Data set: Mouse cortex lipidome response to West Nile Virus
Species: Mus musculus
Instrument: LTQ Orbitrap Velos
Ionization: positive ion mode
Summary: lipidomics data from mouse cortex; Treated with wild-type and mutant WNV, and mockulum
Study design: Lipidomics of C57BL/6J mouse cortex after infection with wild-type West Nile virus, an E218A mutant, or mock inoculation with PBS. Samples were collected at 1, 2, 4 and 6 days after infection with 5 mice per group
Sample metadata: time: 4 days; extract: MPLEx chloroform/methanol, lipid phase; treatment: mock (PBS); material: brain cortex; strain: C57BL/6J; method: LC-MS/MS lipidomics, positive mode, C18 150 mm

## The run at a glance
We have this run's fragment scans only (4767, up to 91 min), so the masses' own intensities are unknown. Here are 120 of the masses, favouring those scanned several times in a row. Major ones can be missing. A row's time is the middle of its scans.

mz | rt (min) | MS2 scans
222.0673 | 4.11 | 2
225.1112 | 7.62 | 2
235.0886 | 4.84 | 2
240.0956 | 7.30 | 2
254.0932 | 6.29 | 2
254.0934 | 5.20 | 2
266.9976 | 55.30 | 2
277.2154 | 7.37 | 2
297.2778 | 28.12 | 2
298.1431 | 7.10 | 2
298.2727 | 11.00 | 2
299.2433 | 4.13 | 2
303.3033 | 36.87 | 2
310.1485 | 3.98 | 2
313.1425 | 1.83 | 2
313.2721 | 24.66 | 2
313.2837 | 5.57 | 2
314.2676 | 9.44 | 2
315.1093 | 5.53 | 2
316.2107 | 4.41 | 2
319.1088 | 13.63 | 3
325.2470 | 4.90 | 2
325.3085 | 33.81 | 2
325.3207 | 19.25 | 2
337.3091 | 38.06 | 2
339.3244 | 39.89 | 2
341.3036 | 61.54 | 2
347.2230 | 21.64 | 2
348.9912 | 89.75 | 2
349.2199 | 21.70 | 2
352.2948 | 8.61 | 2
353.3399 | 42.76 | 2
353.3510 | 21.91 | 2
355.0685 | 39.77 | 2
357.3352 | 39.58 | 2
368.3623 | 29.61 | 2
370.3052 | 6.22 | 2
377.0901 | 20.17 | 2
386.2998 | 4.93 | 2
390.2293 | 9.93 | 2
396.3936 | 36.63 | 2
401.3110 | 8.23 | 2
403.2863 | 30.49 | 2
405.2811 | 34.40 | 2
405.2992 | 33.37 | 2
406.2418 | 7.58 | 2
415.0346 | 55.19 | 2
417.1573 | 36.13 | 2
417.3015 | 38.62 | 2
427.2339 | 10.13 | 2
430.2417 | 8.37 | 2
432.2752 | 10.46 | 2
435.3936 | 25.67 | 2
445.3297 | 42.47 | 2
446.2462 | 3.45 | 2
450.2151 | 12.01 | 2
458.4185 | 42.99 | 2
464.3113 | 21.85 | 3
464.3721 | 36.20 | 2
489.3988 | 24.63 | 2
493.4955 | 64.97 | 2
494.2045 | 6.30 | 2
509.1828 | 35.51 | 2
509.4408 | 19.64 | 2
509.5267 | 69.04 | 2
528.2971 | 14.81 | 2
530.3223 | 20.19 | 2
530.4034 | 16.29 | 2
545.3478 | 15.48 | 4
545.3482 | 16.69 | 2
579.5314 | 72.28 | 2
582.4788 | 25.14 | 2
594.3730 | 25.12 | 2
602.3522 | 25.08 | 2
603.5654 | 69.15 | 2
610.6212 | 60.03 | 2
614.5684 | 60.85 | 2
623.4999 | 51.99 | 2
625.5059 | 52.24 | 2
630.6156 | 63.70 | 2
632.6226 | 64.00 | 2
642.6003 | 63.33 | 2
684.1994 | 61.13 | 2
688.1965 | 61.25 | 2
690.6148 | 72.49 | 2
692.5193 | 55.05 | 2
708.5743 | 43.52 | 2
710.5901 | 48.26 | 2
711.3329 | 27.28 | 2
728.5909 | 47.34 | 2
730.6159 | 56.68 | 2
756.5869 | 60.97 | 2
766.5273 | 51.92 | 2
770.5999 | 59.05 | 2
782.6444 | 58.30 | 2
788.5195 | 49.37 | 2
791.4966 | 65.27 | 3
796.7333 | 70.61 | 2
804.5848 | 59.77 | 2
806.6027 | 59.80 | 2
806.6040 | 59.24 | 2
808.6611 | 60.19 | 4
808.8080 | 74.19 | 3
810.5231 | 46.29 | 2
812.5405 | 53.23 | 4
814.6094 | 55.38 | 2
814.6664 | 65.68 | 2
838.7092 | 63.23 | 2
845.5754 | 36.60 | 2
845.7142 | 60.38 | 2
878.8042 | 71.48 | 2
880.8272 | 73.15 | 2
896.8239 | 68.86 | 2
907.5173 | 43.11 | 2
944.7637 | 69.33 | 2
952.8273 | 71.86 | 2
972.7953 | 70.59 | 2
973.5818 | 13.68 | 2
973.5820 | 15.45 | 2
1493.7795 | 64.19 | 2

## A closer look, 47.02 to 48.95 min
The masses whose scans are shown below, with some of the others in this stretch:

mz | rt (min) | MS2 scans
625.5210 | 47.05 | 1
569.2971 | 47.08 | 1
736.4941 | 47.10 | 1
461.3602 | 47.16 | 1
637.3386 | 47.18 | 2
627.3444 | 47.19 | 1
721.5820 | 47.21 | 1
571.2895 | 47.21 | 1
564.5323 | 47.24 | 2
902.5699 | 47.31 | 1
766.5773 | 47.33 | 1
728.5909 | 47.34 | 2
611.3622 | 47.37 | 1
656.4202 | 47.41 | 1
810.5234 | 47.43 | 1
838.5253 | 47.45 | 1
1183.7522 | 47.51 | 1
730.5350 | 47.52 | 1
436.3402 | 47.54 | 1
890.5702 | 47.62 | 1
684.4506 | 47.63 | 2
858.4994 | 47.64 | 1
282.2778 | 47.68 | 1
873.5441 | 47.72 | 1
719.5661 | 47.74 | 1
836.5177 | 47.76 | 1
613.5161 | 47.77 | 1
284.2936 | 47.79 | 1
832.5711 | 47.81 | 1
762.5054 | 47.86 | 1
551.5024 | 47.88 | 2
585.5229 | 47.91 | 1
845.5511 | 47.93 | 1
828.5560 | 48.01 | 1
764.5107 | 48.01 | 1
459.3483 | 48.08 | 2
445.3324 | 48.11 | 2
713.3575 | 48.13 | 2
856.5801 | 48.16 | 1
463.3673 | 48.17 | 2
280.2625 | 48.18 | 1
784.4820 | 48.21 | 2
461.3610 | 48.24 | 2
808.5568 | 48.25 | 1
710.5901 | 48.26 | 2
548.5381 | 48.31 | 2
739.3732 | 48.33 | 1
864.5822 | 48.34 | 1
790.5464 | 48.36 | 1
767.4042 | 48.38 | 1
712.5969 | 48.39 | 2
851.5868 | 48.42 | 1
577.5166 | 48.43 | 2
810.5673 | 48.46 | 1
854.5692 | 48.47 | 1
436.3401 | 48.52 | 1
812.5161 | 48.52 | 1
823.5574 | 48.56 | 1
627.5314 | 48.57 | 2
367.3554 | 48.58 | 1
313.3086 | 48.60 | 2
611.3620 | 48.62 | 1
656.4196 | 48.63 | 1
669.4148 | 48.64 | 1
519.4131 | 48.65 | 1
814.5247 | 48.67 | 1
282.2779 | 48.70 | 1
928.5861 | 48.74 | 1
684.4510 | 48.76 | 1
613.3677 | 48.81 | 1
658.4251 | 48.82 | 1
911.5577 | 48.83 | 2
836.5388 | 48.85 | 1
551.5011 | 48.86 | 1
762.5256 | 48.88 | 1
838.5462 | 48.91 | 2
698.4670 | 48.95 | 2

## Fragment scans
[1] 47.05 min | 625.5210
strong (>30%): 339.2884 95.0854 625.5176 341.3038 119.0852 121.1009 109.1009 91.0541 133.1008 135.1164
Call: Fragments with one fitting formula: 135.1164 C10H15+, 133.1008 C10H13+, 121.1009 C9H13+, 119.0852 C9H11+, 109.1009 C8H13+, 95.0854 C7H11+, 91.0541 C7H7+. Possible markers: 91.0541 (benzyl or tropylium).

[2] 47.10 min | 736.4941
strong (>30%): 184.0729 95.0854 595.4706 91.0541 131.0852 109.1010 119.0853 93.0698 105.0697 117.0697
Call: Fragments with one fitting formula: 131.0852 C10H11+, 119.0853 C9H11+, 117.0697 C9H9+, 109.1010 C8H13+, 105.0697 C8H9+, 95.0854 C7H11+, 93.0698 C7H9+, 91.0541 C7H7+. Possible markers: 91.0541 (benzyl or tropylium).

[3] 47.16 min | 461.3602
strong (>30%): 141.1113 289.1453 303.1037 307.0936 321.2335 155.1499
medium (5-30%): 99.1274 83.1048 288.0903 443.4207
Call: Ion formula probably C29H49O4+. This ion alone may not settle the call. Some main peaks are unassigned, so the spectrum may be mixed.

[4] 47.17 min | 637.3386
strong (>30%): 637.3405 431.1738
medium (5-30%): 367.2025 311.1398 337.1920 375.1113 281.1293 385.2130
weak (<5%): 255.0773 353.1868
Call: Candidate ion formulas, none certain: C34H55O7P2+ 0.40.

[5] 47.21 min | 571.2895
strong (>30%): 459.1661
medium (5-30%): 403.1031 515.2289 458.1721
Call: [M+Na]+ of C27H50O7P2; best candidate, uncertain: Belfosdil, CCCCOP(=O)(CC(CCOc1ccccc1)CP(=O)(OCCCC)OCCCC)OCCCC. Confidence 0.57. Likely class: Organic phosphonic acids and derivatives.
Peak assignments:
m/z 515.2289 C23H42NaO7P2+ loss of C4H8
m/z 459.1661 C19H34NaO7P2+ loss of C8H16
m/z 403.1031 C15H26NaO7P2+ loss of C12H24
Candidates for C27H50O7P2 [M+Na]+, with the chance of each:
57% Belfosdil, CCCCOP(=O)(CC(CCOc1ccccc1)CP(=O)(OCCCC)OCCCC)OCCCC
43% other

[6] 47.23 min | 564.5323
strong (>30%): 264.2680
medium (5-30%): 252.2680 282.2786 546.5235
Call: ceramide; Cer 18:1;O2/18:1; C36H69NO3; [M+H]+.
Peak assignments:
m/z 546.5235 C36H68NO2+ loss of H2O
m/z 282.2786 C18H36NO+
m/z 264.2680 C18H34N+
m/z 252.2680 C17H34N+

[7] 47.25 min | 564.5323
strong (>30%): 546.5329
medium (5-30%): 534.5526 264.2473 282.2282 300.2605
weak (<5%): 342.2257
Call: Ion formula probably C36H70NO3+. A better scan would help confirm this. Some main peaks are unassigned, so the spectrum may be mixed.

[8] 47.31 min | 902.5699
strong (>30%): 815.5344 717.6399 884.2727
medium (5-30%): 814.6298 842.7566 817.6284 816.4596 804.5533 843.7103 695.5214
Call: Ion formula probably C47H85NO13P+.

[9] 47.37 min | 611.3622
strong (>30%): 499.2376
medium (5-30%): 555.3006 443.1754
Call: Ion formula probably C40H52O3P+. Confidence 0.66. Likely class: Benzene and substituted derivatives.
Peak assignments:
m/z 555.3006 C36H44O3P+ loss of C4H8
m/z 499.2376 C32H36O3P+ loss of C8H16
m/z 443.1754 C28H28O3P+ loss of C12H24
Candidates for C40H51O3P [M+H]+, with the chance of each:
10% CC(C)(C)c1ccc(OP(Oc2ccc(-c3ccccc3)cc2)Oc2ccc(C(C)(C)C)cc2C(C)(C)C)c(C(C)(C)C)c1 (in silico)
90% other

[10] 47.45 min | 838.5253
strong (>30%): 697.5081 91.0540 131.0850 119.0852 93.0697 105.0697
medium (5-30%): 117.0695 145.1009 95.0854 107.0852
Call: Ion formula probably C49H75NO8P+. The selected precursor is its M+2 isotope peak. Confidence 0.80.

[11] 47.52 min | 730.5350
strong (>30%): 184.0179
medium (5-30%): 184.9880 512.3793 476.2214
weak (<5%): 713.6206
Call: Ion formula C40H77NO8P+; adduct and structure open. A better scan would help confirm this. Some main peaks are unassigned, so the spectrum may be mixed.

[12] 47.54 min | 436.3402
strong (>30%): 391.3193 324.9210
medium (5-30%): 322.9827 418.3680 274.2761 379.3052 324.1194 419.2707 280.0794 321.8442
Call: Ion formula probably C26H46NO4+. Confidence 0.78.
Peak assignments:
m/z 391.3193 C25H43O3+ loss of CH3NO

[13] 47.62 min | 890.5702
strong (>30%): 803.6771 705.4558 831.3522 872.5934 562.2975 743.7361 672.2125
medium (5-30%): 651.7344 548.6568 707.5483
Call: Ion formula probably C46H85NO13P+. This ion alone may not settle the call. Some main peaks are unassigned, so the spectrum may be mixed.

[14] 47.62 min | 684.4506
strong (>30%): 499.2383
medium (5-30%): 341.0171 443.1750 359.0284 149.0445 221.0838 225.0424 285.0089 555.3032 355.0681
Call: Reads as siloxane background ion. Confidence 0.95.

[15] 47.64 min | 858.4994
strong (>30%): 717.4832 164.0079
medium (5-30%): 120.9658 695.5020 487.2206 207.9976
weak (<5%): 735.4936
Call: Probably PE 44:12, C49H74NO8P, as [M+Na]+. Confidence 0.76.
Peak assignments:
m/z 717.4832 C47H66NaO4+ loss of C2H8NO4P
m/z 487.2206 C25H37NaO6P+
m/z 207.9976 C3H8NNaO6P+
m/z 164.0079 C2H8NNaO4P+

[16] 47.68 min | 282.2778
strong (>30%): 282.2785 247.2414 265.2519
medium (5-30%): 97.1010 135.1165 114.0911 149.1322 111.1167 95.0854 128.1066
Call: Tentatively the lipid FA 18:1 amide (C18H35NO, [M+H]+). Confidence 0.50.
Peak assignments:
m/z 282.2785 C18H36NO+ (precursor)
m/z 265.2519 C18H33O+ loss of NH3
m/z 247.2414 C18H31+ loss of H2O + NH3
m/z 149.1322 C11H17+
m/z 135.1165 C10H15+
m/z 128.1066 C7H14NO+ loss of C11H22
m/z 114.0911 C6H12NO+ loss of C12H24
m/z 111.1167 C8H15+ loss of C10H21NO
m/z 97.1010 C7H13+ loss of C11H23NO
m/z 95.0854 C7H11+ loss of C11H25NO

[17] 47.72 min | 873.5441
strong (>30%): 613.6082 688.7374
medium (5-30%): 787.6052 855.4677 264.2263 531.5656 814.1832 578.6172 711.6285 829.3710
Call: Ion formula probably C46H82O13P+. A better scan would help confirm this. Some main peaks are unassigned, so the spectrum may be mixed.

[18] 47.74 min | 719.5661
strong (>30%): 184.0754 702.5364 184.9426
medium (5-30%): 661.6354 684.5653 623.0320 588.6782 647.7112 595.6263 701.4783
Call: Ion formula probably C39H80N2O7P+.

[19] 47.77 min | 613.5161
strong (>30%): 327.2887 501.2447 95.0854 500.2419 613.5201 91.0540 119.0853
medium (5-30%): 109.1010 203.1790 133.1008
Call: Ion formula probably C40H69O4+.
Peak assignments:
m/z 613.5201 C40H69O4+ (precursor)
m/z 327.2887 C20H39O3+
m/z 203.1790 C15H23+
m/z 133.1008 C10H13+
m/z 119.0853 C9H11+
m/z 109.1010 C8H13+
m/z 95.0854 C7H11+
m/z 91.0540 C7H7+

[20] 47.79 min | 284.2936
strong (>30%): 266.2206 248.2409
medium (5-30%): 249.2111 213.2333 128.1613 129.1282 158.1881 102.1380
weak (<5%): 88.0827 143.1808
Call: Ion formula C18H38NO+; adduct and structure open.

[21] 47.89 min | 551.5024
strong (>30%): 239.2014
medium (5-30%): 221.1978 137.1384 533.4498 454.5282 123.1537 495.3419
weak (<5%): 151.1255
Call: Ion formula C35H67O4+; adduct and structure open. A better scan would help confirm this.

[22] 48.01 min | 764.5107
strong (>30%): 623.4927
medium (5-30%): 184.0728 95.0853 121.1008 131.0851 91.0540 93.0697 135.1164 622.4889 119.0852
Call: Precursor loses C2H8NO4P to 623.4927. Fragments with one fitting formula: 135.1164 C10H15+, 131.0851 C10H11+, 121.1008 C9H13+, 119.0852 C9H11+, 95.0853 C7H11+, 93.0697 C7H9+, 91.0540 C7H7+.

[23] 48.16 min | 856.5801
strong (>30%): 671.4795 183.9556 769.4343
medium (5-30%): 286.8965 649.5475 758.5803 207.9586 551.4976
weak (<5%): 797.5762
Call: Lipid PC 42:9 (C50H82NO8P, [M+H]+); chains and positions are not fixed. A better scan would help confirm this. Confidence 0.92.
Peak assignments:
m/z 758.5803 C46H81NO5P+ loss of C4H2O3
m/z 671.4795 C41H68O5P+ loss of C9H15NO3

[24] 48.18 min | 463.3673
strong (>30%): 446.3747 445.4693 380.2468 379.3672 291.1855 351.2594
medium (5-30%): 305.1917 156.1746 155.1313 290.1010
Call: Ion formula probably C29H49O4+. The selected precursor is its M+2 isotope peak.

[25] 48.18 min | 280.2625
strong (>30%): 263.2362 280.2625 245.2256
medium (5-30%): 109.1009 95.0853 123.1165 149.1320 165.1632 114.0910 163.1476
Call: Probably FA 18:2 amide, C18H33NO, as [M+H]+. Confidence 0.75.
Peak assignments:
m/z 280.2625 C18H34NO+ (precursor)
m/z 263.2362 C18H31O+ loss of NH3
m/z 245.2256 C18H29+ loss of H2O + NH3
m/z 165.1632 C12H21+ loss of C6H13NO
m/z 163.1476 C12H19+ loss of C6H15NO
m/z 149.1320 C11H17+ loss of C7H17NO
m/z 123.1165 C9H15+ loss of C9H19NO
m/z 114.0910 C6H12NO+ loss of C12H22
m/z 109.1009 C8H13+ loss of C10H21NO
m/z 95.0853 C7H11+ loss of C11H23NO

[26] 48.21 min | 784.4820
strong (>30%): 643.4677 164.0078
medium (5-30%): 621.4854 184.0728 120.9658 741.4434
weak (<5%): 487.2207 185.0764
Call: Ion formula probably C43H72NNaO8P+. Confidence 0.64.
Peak assignments:
m/z 741.4434 C41H67NaO8P+ loss of C2H5N
m/z 643.4677 C41H64NaO4+ loss of C2H8NO4P
m/z 487.2207 C25H37NaO6P+
m/z 164.0078 C2H8NNaO4P+

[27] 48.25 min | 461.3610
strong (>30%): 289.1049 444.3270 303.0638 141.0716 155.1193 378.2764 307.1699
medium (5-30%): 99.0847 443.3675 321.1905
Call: Ion formula C29H49O4+; adduct and structure open. A better scan would help confirm this. Some main peaks are unassigned, so the spectrum may be mixed.

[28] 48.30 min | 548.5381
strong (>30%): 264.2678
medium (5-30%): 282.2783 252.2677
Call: The fragments point to ceramide: Cer 18:1;O2/18:0, C36H71NO3, [M+H-H2O]+.
Peak assignments:
m/z 282.2783 C18H36NO+
m/z 264.2678 C18H34N+
m/z 252.2677 C17H34N+

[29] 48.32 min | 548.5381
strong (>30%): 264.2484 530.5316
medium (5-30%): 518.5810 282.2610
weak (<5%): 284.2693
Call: Ion formula probably C36H70NO2+. A better scan would help confirm this. Some main peaks are unassigned, so the spectrum may be mixed.

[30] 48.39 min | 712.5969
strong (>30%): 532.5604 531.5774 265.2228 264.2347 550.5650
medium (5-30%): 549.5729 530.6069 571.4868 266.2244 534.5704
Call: Ion formula probably C42H80NO7+. The selected precursor is its M+2 isotope peak.

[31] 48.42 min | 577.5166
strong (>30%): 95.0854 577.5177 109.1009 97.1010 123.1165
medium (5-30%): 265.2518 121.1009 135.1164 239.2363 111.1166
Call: Ion formula C37H69O4+; adduct and structure open. Confidence 1.00.
Peak assignments:
m/z 577.5177 C37H69O4+ (precursor)
m/z 265.2518 C18H33O+
m/z 239.2363 C16H31O+
m/z 135.1164 C10H15+
m/z 123.1165 C9H15+
m/z 121.1009 C9H13+
m/z 111.1166 C8H15+
m/z 109.1009 C8H13+
m/z 97.1010 C7H13+
m/z 95.0854 C7H11+

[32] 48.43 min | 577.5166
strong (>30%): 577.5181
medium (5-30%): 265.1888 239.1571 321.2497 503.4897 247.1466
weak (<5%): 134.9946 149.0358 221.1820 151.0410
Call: Ion formula C37H69O4+; adduct and structure open. A better scan would help confirm this.

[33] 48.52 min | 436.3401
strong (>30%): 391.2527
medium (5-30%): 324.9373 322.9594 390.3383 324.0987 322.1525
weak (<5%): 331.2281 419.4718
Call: Ion formula probably C26H46NO4+. Some main peaks are unassigned, so the spectrum may be mixed.

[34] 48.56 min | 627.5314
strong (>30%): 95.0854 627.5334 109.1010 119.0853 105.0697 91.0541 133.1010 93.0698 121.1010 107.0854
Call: C41H71O4+; most likely C41H72O5 as [M+H-H2O]+. No structure assigned. Confidence 0.96.
Peak assignments:
m/z 627.5334 C41H71O4+ (precursor)
m/z 133.1010 C10H13+
m/z 121.1010 C9H13+
m/z 119.0853 C9H11+
m/z 109.1010 C8H13+
m/z 107.0854 C8H11+
m/z 105.0697 C8H9+
m/z 95.0854 C7H11+
m/z 93.0698 C7H9+
m/z 91.0541 C7H7+

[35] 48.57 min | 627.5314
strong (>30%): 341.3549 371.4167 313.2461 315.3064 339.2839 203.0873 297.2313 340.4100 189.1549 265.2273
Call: Ion formula C41H71O4+; adduct and structure open. A better scan would help confirm this. Some main peaks are unassigned, so the spectrum may be mixed.

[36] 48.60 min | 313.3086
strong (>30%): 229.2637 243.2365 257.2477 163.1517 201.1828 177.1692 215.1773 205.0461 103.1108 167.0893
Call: Ion formula probably C20H41O2+.

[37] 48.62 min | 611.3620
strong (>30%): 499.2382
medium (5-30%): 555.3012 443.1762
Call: Ion formula probably C40H52O3P+. Confidence 0.66.
Peak assignments:
m/z 555.3012 C36H44O3P+ loss of C4H8
m/z 499.2382 C32H36O3P+ loss of C8H16
m/z 443.1762 C28H28O3P+ loss of C12H24
Candidates for C40H51O3P [M+H]+, with the chance of each:
10% CC(C)(C)c1ccc(OP(Oc2ccc(-c3ccccc3)cc2)Oc2ccc(C(C)(C)C)cc2C(C)(C)C)c(C(C)(C)C)c1 (in silico)
90% other

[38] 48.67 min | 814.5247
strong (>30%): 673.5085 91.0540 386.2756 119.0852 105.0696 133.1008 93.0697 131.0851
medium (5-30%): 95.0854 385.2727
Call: Ion formula probably C47H75NO8P+. The selected precursor is its M+2 isotope peak. Confidence 0.88.

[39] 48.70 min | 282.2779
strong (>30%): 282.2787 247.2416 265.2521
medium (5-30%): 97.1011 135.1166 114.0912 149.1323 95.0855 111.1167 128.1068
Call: Tentatively the lipid FA 18:1 amide (C18H35NO, [M+H]+). Confidence 0.53.
Peak assignments:
m/z 282.2787 C18H36NO+ (precursor)
m/z 265.2521 C18H33O+ loss of NH3
m/z 247.2416 C18H31+ loss of H2O + NH3
m/z 149.1323 C11H17+
m/z 135.1166 C10H15+
m/z 128.1068 C7H14NO+ loss of C11H22
m/z 114.0912 C6H12NO+ loss of C12H24
m/z 111.1167 C8H15+ loss of C10H21NO
m/z 97.1011 C7H13+ loss of C11H23NO
m/z 95.0855 C7H11+ loss of C11H25NO

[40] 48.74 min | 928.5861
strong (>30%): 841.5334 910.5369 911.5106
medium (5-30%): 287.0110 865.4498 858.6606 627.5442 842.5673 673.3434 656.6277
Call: Ion formula probably C49H87NO13P+. This ion alone may not settle the call.

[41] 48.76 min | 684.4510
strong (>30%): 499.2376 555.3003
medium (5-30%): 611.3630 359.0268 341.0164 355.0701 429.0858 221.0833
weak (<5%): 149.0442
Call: Reads as siloxane background ion. Confidence 0.95.

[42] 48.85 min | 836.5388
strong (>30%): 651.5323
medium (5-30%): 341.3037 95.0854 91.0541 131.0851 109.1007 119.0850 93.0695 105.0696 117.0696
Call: PS 40:6, C46H78NO10P, [M+H]+; phosphatidylserine by its class-specific fragments. Sum composition; the individual chains are not resolved.
Peak assignments:
m/z 341.3037 C21H41O3+
m/z 131.0851 C10H11+
m/z 119.0850 C9H11+
m/z 117.0696 C9H9+
m/z 109.1007 C8H13+
m/z 105.0696 C8H9+
m/z 95.0854 C7H11+
m/z 93.0695 C7H9+
m/z 91.0541 C7H7+

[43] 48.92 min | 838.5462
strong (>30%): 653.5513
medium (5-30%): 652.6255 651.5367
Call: Ion formula probably C46H79NO10P+. The selected precursor is its M+2 isotope peak. Confidence 0.87.

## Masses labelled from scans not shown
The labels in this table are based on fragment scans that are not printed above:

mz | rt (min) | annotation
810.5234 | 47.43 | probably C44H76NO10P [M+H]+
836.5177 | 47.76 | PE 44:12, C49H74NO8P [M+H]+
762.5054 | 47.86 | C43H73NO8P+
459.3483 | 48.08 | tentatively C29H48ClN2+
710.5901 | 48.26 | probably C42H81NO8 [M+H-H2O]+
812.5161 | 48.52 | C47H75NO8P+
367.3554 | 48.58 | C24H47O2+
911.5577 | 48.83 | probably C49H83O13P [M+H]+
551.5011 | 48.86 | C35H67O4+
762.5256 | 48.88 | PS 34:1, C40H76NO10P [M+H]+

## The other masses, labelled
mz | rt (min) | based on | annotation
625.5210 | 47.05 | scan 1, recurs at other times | unknown (perhaps background, or a peak's tail)
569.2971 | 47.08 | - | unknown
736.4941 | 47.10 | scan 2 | unknown
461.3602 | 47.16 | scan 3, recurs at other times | tentatively C29H49O4+ (the spectrum may be mixed) (perhaps background, or a peak's tail)
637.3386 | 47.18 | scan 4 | unknown
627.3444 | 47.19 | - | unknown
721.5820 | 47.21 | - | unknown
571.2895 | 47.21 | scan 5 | tentatively Belfosdil, C27H50O7P2 [M+Na]+
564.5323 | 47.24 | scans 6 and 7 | Cer 18:1;O2/18:1, C36H69NO3 [M+H]+
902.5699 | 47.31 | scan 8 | tentatively C47H85NO13P+
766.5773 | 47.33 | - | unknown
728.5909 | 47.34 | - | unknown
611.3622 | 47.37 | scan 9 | tentatively C40H52O3P+
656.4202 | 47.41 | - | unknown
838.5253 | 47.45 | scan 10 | perhaps an isotope peak of C49H75NO8P+
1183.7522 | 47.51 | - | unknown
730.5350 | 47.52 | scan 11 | probably C40H77NO8P+ (the spectrum may be mixed)
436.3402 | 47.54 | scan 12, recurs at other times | tentatively C26H46NO4+ (perhaps background, or a peak's tail)
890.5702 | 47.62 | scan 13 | tentatively C46H85NO13P+ (the spectrum may be mixed)
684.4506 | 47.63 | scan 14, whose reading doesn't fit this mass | unknown
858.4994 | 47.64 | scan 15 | likely PE 44:12, C49H74NO8P [M+Na]+
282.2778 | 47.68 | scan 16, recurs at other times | tentatively FA 18:1 amide, C18H35NO [M+H]+, usually a lab contaminant (perhaps background, or a peak's tail)
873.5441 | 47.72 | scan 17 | tentatively C46H82O13P+ (the spectrum may be mixed)
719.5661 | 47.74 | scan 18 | tentatively C39H80N2O7P+
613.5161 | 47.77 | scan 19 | tentatively C40H69O4+
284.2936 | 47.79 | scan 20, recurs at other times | probably C18H38NO+ (perhaps background, or a peak's tail)
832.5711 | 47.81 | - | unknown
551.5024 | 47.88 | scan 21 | probably C35H67O4+
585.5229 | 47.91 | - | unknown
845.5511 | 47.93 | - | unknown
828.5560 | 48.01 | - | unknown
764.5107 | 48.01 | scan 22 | unknown
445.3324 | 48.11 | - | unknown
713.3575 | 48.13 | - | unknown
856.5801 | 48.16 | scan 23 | likely PC 42:9, C50H82NO8P [M+H]+
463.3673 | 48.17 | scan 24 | perhaps an isotope peak of C29H49O4+
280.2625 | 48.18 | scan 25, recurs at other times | likely FA 18:2 amide, C18H33NO [M+H]+ (perhaps background, or a peak's tail)
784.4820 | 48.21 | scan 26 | tentatively C43H72NNaO8P+
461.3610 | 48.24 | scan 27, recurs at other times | probably C29H49O4+ (the spectrum may be mixed) (perhaps background, or a peak's tail)
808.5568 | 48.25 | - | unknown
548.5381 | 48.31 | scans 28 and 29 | Cer 18:1;O2/18:0, C36H71NO3 [M+H-H2O]+
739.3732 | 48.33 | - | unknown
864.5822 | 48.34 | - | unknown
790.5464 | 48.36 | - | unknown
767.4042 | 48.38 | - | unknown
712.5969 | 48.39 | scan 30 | perhaps an isotope peak of C42H80NO7+
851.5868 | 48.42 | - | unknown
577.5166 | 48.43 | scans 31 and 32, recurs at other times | C37H69O4+ (perhaps background, or a peak's tail)
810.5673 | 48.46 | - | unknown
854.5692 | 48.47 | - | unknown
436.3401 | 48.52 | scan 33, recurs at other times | tentatively C26H46NO4+ (the spectrum may be mixed) (perhaps background, or a peak's tail)
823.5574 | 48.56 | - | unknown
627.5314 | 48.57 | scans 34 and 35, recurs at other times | probably C41H72O5 [M+H-H2O]+ (perhaps background, or a peak's tail)
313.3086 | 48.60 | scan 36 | tentatively C20H41O2+
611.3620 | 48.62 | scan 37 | tentatively C40H52O3P+
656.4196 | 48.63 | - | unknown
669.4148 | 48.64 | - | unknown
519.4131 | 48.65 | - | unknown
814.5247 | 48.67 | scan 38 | perhaps an isotope peak of C47H75NO8P+
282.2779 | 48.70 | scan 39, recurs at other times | tentatively FA 18:1 amide, C18H35NO [M+H]+, usually a lab contaminant (perhaps background, or a peak's tail)
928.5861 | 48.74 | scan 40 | tentatively C49H87NO13P+
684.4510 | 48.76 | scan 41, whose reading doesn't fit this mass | unknown
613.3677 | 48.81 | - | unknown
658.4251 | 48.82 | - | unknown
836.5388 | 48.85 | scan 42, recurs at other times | PS 40:6, C46H78NO10P [M+H]+ (perhaps background, or a peak's tail)
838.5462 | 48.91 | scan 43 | perhaps an isotope peak of C46H79NO10P+
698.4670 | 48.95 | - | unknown